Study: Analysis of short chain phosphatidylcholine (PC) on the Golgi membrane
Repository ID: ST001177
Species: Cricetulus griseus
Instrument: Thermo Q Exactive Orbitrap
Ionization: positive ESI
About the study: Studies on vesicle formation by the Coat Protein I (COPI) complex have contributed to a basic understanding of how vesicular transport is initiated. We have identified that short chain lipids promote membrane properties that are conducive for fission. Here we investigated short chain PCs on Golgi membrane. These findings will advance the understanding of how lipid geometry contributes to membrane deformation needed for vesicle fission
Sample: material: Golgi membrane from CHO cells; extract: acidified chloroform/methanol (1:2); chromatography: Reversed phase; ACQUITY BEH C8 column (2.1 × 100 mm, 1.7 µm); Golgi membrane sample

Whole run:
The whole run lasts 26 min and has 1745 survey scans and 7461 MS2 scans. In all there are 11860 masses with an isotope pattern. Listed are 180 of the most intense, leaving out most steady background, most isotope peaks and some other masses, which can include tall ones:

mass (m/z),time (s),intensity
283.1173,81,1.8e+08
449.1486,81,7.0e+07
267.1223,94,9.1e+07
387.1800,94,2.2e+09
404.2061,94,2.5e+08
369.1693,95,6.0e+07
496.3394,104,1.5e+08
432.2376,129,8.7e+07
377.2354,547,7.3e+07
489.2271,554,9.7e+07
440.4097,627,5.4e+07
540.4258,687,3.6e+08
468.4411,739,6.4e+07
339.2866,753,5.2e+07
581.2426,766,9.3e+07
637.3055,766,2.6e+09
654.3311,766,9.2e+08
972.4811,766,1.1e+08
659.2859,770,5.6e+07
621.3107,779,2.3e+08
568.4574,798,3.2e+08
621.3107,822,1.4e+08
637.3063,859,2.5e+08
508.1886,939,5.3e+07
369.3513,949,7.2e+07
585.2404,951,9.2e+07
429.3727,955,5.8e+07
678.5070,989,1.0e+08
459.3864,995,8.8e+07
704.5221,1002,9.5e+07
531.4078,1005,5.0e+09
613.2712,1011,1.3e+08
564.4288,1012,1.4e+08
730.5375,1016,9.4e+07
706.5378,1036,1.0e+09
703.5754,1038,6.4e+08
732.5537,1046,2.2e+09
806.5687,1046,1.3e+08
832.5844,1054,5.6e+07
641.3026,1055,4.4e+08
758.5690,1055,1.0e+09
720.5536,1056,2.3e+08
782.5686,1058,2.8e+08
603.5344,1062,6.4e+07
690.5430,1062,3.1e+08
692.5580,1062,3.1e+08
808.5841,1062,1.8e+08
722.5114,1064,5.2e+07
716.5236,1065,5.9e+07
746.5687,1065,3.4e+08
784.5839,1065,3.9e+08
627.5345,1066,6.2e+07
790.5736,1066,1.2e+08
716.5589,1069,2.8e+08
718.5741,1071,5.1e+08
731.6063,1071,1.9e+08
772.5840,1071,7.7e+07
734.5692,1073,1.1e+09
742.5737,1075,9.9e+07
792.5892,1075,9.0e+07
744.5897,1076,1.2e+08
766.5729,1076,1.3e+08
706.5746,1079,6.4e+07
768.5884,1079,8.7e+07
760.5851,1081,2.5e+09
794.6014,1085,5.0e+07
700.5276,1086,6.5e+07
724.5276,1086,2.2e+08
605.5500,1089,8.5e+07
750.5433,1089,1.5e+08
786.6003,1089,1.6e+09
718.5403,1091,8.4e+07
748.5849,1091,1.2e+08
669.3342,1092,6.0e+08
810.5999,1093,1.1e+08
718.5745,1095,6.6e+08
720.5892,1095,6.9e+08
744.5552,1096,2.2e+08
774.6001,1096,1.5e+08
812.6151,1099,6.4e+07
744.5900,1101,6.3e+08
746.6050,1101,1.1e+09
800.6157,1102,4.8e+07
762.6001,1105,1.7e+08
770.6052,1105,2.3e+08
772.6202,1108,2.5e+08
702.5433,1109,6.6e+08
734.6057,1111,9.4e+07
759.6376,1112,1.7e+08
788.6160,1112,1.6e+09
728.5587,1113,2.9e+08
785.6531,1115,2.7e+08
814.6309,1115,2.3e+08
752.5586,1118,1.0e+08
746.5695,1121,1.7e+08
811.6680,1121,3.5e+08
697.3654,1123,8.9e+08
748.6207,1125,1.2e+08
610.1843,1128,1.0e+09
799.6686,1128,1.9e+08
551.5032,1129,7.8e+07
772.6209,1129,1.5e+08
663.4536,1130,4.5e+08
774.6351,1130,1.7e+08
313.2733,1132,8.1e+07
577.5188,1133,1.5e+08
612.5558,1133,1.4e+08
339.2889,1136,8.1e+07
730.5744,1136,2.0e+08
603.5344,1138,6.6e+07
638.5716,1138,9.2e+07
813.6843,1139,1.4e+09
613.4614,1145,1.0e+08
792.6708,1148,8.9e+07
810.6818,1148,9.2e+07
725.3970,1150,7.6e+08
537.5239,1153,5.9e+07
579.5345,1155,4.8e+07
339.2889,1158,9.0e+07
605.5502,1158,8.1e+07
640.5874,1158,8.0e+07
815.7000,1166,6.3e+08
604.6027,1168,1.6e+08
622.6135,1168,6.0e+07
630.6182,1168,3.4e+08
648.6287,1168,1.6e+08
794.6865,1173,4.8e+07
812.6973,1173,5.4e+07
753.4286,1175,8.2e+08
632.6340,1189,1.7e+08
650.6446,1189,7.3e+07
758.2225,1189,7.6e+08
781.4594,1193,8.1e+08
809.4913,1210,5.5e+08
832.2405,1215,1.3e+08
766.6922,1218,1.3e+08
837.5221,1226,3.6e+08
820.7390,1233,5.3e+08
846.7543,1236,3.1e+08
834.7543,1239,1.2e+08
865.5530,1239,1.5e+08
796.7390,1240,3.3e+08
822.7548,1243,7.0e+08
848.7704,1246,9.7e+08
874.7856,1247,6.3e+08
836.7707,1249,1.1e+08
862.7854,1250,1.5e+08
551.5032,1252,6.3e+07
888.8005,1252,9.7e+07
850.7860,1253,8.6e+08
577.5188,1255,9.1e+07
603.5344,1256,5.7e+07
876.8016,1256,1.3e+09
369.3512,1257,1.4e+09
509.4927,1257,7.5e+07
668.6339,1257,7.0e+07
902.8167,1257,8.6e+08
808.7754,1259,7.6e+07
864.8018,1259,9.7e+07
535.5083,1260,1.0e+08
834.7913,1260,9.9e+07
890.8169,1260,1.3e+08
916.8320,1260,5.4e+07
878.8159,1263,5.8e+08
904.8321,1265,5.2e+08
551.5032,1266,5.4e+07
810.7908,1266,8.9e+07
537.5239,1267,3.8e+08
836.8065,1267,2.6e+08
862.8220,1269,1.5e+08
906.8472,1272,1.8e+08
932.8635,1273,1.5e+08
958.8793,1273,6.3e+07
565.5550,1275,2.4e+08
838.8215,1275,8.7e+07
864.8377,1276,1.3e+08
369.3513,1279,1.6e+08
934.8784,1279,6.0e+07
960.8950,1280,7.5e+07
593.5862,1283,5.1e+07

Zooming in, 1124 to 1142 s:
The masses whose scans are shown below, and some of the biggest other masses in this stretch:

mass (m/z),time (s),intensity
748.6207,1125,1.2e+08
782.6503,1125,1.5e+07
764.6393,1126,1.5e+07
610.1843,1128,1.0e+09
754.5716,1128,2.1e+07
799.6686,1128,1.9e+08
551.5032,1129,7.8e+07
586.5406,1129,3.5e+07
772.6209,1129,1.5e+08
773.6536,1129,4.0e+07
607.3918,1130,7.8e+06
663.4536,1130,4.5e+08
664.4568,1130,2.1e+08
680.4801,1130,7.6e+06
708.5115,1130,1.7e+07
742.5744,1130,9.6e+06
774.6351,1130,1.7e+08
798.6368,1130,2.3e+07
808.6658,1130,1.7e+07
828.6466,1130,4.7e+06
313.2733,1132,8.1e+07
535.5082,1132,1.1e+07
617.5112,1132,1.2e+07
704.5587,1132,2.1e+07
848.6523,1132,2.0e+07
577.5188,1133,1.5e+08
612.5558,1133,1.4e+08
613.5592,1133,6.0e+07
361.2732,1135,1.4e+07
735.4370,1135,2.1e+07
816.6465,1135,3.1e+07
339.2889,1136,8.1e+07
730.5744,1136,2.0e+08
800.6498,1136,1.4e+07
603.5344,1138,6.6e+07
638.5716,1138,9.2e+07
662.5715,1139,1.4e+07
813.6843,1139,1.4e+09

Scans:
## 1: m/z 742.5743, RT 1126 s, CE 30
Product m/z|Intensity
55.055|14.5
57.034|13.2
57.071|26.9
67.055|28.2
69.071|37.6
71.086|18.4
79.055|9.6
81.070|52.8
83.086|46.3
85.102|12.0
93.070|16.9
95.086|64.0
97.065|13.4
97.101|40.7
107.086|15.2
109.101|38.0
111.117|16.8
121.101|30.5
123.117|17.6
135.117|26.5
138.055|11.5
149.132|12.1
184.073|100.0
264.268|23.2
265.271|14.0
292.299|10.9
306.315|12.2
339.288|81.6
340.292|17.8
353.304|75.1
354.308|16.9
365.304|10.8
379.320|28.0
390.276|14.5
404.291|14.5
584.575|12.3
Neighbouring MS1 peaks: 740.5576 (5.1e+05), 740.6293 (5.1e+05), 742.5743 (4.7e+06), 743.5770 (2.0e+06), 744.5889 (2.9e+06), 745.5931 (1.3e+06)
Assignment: ether phosphatidylcholine; PC O-34:3; C42H80NO7P; [M+H]+.
Peak formulas, by exact mass: 55.055 C4H7+; 57.034 C3H5O+; 57.071 C4H9+; 67.055 C5H7+; 69.071 C5H9+; 71.086 C5H11+; 79.055 C6H7+; 81.070 C6H9+; 83.086 C6H11+; 85.102 C6H13+; 93.070 C7H9+; 95.086 C7H11+; 97.065 C6H9O+; 97.101 C7H13+; 107.086 C8H11+; 109.101 C8H13+; 111.117 C8H15+; 121.101 C9H13+; 135.117 C10H15+; 138.055 C7H8NO2+; 149.132 C11H17+; 184.073 C5H15NO4P+; 365.304 C23H41O3+; 404.291 C25H40O4+•

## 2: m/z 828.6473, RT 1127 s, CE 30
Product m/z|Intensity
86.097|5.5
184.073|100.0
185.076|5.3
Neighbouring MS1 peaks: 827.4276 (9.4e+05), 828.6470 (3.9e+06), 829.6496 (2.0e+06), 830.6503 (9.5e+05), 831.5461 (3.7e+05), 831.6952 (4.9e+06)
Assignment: Ion formula C47H91NO8P+; adduct and structure open. Class: Glycerophospholipids.
Peak formulas, by exact mass: 86.097 C5H12N+; 184.073 C5H15NO4P+

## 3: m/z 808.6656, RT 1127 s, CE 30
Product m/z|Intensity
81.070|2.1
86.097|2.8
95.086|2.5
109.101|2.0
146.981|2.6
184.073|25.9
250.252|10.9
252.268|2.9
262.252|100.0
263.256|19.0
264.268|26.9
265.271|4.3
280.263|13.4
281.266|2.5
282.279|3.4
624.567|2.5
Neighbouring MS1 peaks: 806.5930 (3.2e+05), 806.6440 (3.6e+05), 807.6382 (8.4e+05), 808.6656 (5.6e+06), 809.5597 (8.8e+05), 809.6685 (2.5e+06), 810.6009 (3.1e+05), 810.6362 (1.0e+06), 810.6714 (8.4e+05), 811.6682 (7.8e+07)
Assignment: Ion formula C48H90NO8+; adduct and structure open.

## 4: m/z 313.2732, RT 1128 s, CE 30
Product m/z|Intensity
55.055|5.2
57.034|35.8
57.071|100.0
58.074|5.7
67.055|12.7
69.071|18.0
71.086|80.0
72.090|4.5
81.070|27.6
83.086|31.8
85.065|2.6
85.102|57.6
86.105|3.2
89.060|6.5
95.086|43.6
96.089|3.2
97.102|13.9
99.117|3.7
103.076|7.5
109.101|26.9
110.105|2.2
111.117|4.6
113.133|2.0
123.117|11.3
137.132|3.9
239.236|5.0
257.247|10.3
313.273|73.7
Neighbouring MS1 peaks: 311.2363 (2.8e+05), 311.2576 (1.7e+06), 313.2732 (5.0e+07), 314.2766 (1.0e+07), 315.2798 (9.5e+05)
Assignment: Ion formula C19H37O3+; adduct and structure open. Class: Glycerolipids. May be an in-source fragment.
Peak formulas, by exact mass: 55.055 C4H7+; 57.034 C3H5O+; 57.071 C4H9+; 67.055 C5H7+; 69.071 C5H9+; 71.086 C5H11+; 81.070 C6H9+; 83.086 C6H11+; 85.102 C6H13+; 95.086 C7H11+; 97.102 C7H13+; 103.076 C5H11O2+; 109.101 C8H13+; 111.117 C8H15+; 313.273 precursor

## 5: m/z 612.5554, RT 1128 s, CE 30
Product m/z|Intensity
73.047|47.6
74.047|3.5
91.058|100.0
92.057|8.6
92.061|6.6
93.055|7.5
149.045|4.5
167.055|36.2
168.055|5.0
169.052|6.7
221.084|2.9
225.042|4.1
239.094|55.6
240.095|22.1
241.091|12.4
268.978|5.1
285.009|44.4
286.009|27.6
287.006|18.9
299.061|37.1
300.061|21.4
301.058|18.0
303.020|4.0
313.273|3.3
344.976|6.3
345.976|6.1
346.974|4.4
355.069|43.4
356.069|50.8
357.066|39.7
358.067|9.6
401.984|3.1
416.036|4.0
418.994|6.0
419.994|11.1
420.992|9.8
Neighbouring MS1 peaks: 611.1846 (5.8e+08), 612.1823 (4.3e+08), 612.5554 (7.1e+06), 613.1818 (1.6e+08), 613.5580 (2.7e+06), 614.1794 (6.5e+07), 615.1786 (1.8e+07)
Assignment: Ion formula C37H74NO5+; adduct and structure open. Much of the strong signal is not assigned to this ion. The spectrum may be mixed.

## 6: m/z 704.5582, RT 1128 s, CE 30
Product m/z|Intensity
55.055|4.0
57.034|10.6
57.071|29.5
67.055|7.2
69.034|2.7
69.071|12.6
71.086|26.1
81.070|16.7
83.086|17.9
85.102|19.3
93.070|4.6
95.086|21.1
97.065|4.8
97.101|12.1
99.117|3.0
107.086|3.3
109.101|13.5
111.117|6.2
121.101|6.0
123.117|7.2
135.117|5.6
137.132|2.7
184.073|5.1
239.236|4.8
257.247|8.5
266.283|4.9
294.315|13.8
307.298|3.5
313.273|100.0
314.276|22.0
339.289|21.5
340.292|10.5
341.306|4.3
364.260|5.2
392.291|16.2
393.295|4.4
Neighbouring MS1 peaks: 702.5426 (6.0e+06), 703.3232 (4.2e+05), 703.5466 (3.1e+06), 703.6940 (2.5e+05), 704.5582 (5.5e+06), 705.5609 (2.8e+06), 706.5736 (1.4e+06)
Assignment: Ion formula C39H79NO7P+; adduct and structure open.

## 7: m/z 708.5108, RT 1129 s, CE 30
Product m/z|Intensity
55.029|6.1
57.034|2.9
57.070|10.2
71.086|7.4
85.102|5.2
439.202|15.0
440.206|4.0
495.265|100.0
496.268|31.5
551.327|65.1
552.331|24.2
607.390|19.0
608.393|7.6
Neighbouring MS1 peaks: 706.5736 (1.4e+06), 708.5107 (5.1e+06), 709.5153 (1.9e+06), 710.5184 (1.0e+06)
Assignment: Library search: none. Formula: undetermined. Fragments with one fitting formula: 85.102 C6H13+, 71.086 C5H11+, 57.070 C4H9+, 55.029 C2H3N2+.

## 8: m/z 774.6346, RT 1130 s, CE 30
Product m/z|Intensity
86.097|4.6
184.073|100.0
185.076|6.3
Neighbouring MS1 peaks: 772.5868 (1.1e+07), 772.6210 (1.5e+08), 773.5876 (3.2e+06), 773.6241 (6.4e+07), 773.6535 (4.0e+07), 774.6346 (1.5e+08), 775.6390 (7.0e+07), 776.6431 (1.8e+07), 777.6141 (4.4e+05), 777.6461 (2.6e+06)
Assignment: [M+H]+ of PC O-36:1, C44H88NO7P (rule-based lipid annotation).
Peak formulas, by exact mass: 86.097 C5H12N+; 184.073 C5H15NO4P+

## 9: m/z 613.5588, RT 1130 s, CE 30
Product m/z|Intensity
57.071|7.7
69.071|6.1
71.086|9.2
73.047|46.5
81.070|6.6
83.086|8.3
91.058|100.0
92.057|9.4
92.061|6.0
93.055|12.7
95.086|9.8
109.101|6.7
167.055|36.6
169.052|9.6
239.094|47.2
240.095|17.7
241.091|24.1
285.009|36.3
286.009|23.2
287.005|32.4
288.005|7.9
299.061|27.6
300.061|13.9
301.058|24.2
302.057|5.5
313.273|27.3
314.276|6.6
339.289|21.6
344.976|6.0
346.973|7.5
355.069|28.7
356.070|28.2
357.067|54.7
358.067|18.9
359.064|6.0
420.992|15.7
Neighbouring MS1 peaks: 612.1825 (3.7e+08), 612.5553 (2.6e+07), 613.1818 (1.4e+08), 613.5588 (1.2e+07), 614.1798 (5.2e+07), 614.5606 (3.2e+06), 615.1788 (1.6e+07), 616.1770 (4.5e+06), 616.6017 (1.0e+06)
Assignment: Ion formula C37H74NO5+; adduct and structure open. What was isolated is the M+1 isotope of that ion. The spectrum may be mixed.

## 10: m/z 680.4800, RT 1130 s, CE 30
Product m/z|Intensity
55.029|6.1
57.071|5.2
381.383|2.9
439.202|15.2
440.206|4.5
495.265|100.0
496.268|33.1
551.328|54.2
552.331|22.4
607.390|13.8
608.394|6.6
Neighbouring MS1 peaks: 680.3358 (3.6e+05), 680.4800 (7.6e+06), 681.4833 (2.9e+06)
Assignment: [M+NH4]+ of C42H63O4P; a weak lead is Tris(2,4-di-tert-butylphenyl)phosphate, CC(C)(C)c1ccc(OP(=O)(Oc2ccc(C(C)(C)C)cc2C(C)(C)C)Oc2ccc(C(C)(C)C)cc2C(C)(C)C)c(C(C)(C)C)c1 or something close to it.
Structure candidates for C42H63O4P [M+NH4]+, most likely first: Tris(2,4-di-tert-butylphenyl)phosphate, CC(C)(C)c1ccc(OP(=O)(Oc2ccc(C(C)(C)C)cc2C(C)(C)C)Oc2ccc(C(C)(C)C)cc2C(C)(C)C)c(C(C)(C)C)c1, p=43%; tris(3,5-ditert-butylphenyl) phosphate, CC(C)(C)c1cc(OP(=O)(Oc2cc(C(C)(C)C)cc(C(C)(C)C)c2)Oc2cc(C(C)(C)C)cc(C(C)(C)C)c2)cc(C(C)(C)C)c1, p=5%; not listed, p=52%
Peak formulas, by exact mass: 57.071 C4H9+; 439.202 C26H32O4P+; 495.265 C30H40O4P+; 551.328 C34H48O4P+

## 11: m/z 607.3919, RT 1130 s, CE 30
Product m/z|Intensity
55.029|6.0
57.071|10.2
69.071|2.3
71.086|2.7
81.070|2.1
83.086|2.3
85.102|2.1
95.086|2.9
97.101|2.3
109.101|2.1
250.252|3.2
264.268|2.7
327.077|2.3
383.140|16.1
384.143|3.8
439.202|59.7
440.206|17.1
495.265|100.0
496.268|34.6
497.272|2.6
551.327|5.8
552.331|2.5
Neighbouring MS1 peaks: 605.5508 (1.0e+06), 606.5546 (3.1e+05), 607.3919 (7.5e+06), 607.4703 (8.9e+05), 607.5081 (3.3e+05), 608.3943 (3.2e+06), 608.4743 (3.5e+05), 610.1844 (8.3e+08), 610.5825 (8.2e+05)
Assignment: C38H56O4P+; most likely C38H55O4P as [M+H]+. No structure assigned.

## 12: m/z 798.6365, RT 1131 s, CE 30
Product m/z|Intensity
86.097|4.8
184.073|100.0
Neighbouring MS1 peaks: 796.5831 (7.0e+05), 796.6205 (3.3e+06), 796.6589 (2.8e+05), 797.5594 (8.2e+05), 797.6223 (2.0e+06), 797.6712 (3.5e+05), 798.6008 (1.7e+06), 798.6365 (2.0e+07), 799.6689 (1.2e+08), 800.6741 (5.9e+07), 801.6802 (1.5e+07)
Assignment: [M+H]+ of PC O-38:3, C46H88NO7P (rule-based lipid annotation).
Peak formulas, by exact mass: 86.097 C5H12N+; 184.073 C5H15NO4P+

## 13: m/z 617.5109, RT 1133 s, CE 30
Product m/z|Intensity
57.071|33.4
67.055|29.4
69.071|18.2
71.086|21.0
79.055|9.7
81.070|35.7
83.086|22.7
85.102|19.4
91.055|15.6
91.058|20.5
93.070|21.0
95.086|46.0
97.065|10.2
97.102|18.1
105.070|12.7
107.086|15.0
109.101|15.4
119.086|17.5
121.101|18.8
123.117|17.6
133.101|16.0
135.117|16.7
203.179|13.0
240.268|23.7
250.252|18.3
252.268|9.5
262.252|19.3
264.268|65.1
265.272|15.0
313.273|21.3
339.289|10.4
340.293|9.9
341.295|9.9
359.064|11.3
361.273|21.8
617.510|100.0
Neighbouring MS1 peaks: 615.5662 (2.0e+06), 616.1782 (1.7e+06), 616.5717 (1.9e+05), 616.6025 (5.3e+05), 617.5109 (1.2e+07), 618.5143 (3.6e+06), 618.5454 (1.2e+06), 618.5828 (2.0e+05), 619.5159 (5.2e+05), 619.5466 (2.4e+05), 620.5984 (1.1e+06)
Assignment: Appears at about the same time as scan 5, and together they fit one molecule, C37H70O5, as [M+NH4]+ there and [M+Na]+ here. That would make the ion C37H70NaO5+.
Peak formulas, by exact mass: 57.071 C4H9+; 67.055 C5H7+; 69.071 C5H9+; 71.086 C5H11+; 79.055 C6H7+; 81.070 C6H9+; 83.086 C6H11+; 85.102 C6H13+; 91.055 C7H7+; 93.070 C7H9+; 95.086 C7H11+; 97.065 C6H9O+; 97.102 C7H13+; 105.070 C8H9+; 107.086 C8H11+; 109.101 C8H13+; 119.086 C9H11+; 121.101 C9H13+; 133.101 C10H13+; 135.117 C10H15+; 203.179 C15H23+; 339.289 C21H39O3+; 361.273 C21H38NaO3+; 617.510 precursor

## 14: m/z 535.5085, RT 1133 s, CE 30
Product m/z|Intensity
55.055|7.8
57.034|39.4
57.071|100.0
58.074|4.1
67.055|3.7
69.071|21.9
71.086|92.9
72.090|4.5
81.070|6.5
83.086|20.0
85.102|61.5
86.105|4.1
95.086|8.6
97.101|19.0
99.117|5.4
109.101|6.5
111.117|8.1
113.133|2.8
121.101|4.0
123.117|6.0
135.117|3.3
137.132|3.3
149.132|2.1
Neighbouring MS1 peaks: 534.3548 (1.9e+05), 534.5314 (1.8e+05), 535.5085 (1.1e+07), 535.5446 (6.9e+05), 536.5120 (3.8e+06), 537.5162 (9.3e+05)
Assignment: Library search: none. Formula: undetermined. Fragments with one fitting formula: 111.117 C8H15+, 109.101 C8H13+, 99.117 C7H15+, 97.101 C7H13+, 95.086 C7H11+, 85.102 C6H13+, 83.086 C6H11+, 81.070 C6H9+, 71.086 C5H11+, 69.071 C5H9+.

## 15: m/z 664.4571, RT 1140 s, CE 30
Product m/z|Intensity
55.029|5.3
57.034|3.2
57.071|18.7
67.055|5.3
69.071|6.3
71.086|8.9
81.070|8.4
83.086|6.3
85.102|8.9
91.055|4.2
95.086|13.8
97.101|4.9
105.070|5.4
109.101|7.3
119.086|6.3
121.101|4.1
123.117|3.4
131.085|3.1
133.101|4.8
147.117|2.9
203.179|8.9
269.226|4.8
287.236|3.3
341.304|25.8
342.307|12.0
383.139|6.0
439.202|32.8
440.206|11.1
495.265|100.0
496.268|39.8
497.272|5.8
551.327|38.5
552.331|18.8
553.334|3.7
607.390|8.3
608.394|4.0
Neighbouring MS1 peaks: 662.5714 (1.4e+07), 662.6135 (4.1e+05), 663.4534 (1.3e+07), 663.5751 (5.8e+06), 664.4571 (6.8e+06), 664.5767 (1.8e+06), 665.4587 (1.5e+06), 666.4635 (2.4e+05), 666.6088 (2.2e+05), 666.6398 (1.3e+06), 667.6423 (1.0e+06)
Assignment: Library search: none. Formula: undetermined. Fragments with one fitting formula: 119.086 C9H11+, 109.101 C8H13+, 105.070 C8H9+, 95.086 C7H11+, 85.102 C6H13+, 83.086 C6H11+, 81.070 C6H9+, 71.086 C5H11+, 69.071 C5H9+, 67.055 C5H7+, 55.029 C2H3N2+.

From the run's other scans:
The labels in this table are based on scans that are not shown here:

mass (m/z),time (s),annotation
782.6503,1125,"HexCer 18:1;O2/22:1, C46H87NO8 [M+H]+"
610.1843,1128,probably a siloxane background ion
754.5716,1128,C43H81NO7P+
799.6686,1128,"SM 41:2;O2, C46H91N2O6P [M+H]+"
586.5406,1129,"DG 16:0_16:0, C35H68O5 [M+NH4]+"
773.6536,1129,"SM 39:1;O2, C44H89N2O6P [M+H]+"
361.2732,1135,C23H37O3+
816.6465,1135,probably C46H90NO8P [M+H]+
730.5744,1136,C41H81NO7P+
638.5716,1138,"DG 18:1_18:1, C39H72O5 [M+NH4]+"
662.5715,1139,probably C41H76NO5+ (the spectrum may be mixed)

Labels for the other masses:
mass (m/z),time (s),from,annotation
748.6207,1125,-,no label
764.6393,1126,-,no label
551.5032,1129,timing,probably [M+H-H2O]+ of the molecule that gives 586.5406 (DG 16:0_16:0)
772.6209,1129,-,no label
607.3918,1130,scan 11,probably C38H55O4P [M+H]+
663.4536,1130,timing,"probably [M+H]+ of the molecule that gives 680.4801 (tentatively Tris(2,4-di-tert-butylphenyl)phosphate or an isomer), usually a lab contaminant"
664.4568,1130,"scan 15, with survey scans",probably an isotope peak of 663.4536
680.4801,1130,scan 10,"tentatively Tris(2,4-di-tert-butylphenyl)phosphate or an isomer, C42H63O4P [M+NH4]+, usually a lab contaminant"
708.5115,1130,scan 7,no label
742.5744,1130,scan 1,"PC O-34:3, C42H80NO7P [M+H]+"
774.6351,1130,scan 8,"PC O-36:1, C44H88NO7P [M+H]+"
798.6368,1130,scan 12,"PC O-38:3, C46H88NO7P [M+H]+"
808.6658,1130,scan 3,probably C48H90NO8+
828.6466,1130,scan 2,C47H91NO8P+
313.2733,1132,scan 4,C19H37O3+
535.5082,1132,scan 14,no label
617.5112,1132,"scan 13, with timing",probably [M+Na]+ of the molecule that gives 612.5558 (C37H70O5)
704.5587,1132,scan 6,probably C39H79NO7P+
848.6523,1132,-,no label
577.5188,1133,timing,probably [M+H-H2O]+ of the molecule that gives 612.5558 (C37H70O5)
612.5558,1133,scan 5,"probably C37H74NO5+ (the spectrum may be mixed), which with 617.5112 and 577.5188 fits [M+NH4]+ of C37H70O5"
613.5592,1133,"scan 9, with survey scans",probably an isotope peak of 612.5558
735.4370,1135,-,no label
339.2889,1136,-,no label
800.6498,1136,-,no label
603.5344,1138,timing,probably [M+H-H2O]+ of the molecule that gives 638.5716 (DG 18:1_18:1)
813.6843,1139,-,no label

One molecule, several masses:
- At 1129 s, 2 masses probably come from one molecule, DG 16:0_16:0 (C35H68O5): 586.5406 [M+NH4]+ and 551.5032 [M+H-H2O]+.
- At 1130 s, 2 masses probably come from one molecule, tentatively Tris(2,4-di-tert-butylphenyl)phosphate or an isomer (C42H63O4P), usually a lab contaminant: 680.4801 [M+NH4]+ and 663.4536 [M+H]+.
- At 1133 s, 3 masses probably come from one molecule, C37H70O5: 612.5558 [M+NH4]+, 617.5112 [M+Na]+ and 577.5188 [M+H-H2O]+.
- At 1138 s, 2 masses probably come from one molecule, DG 18:1_18:1 (C39H72O5): 638.5716 [M+NH4]+ and 603.5344 [M+H-H2O]+.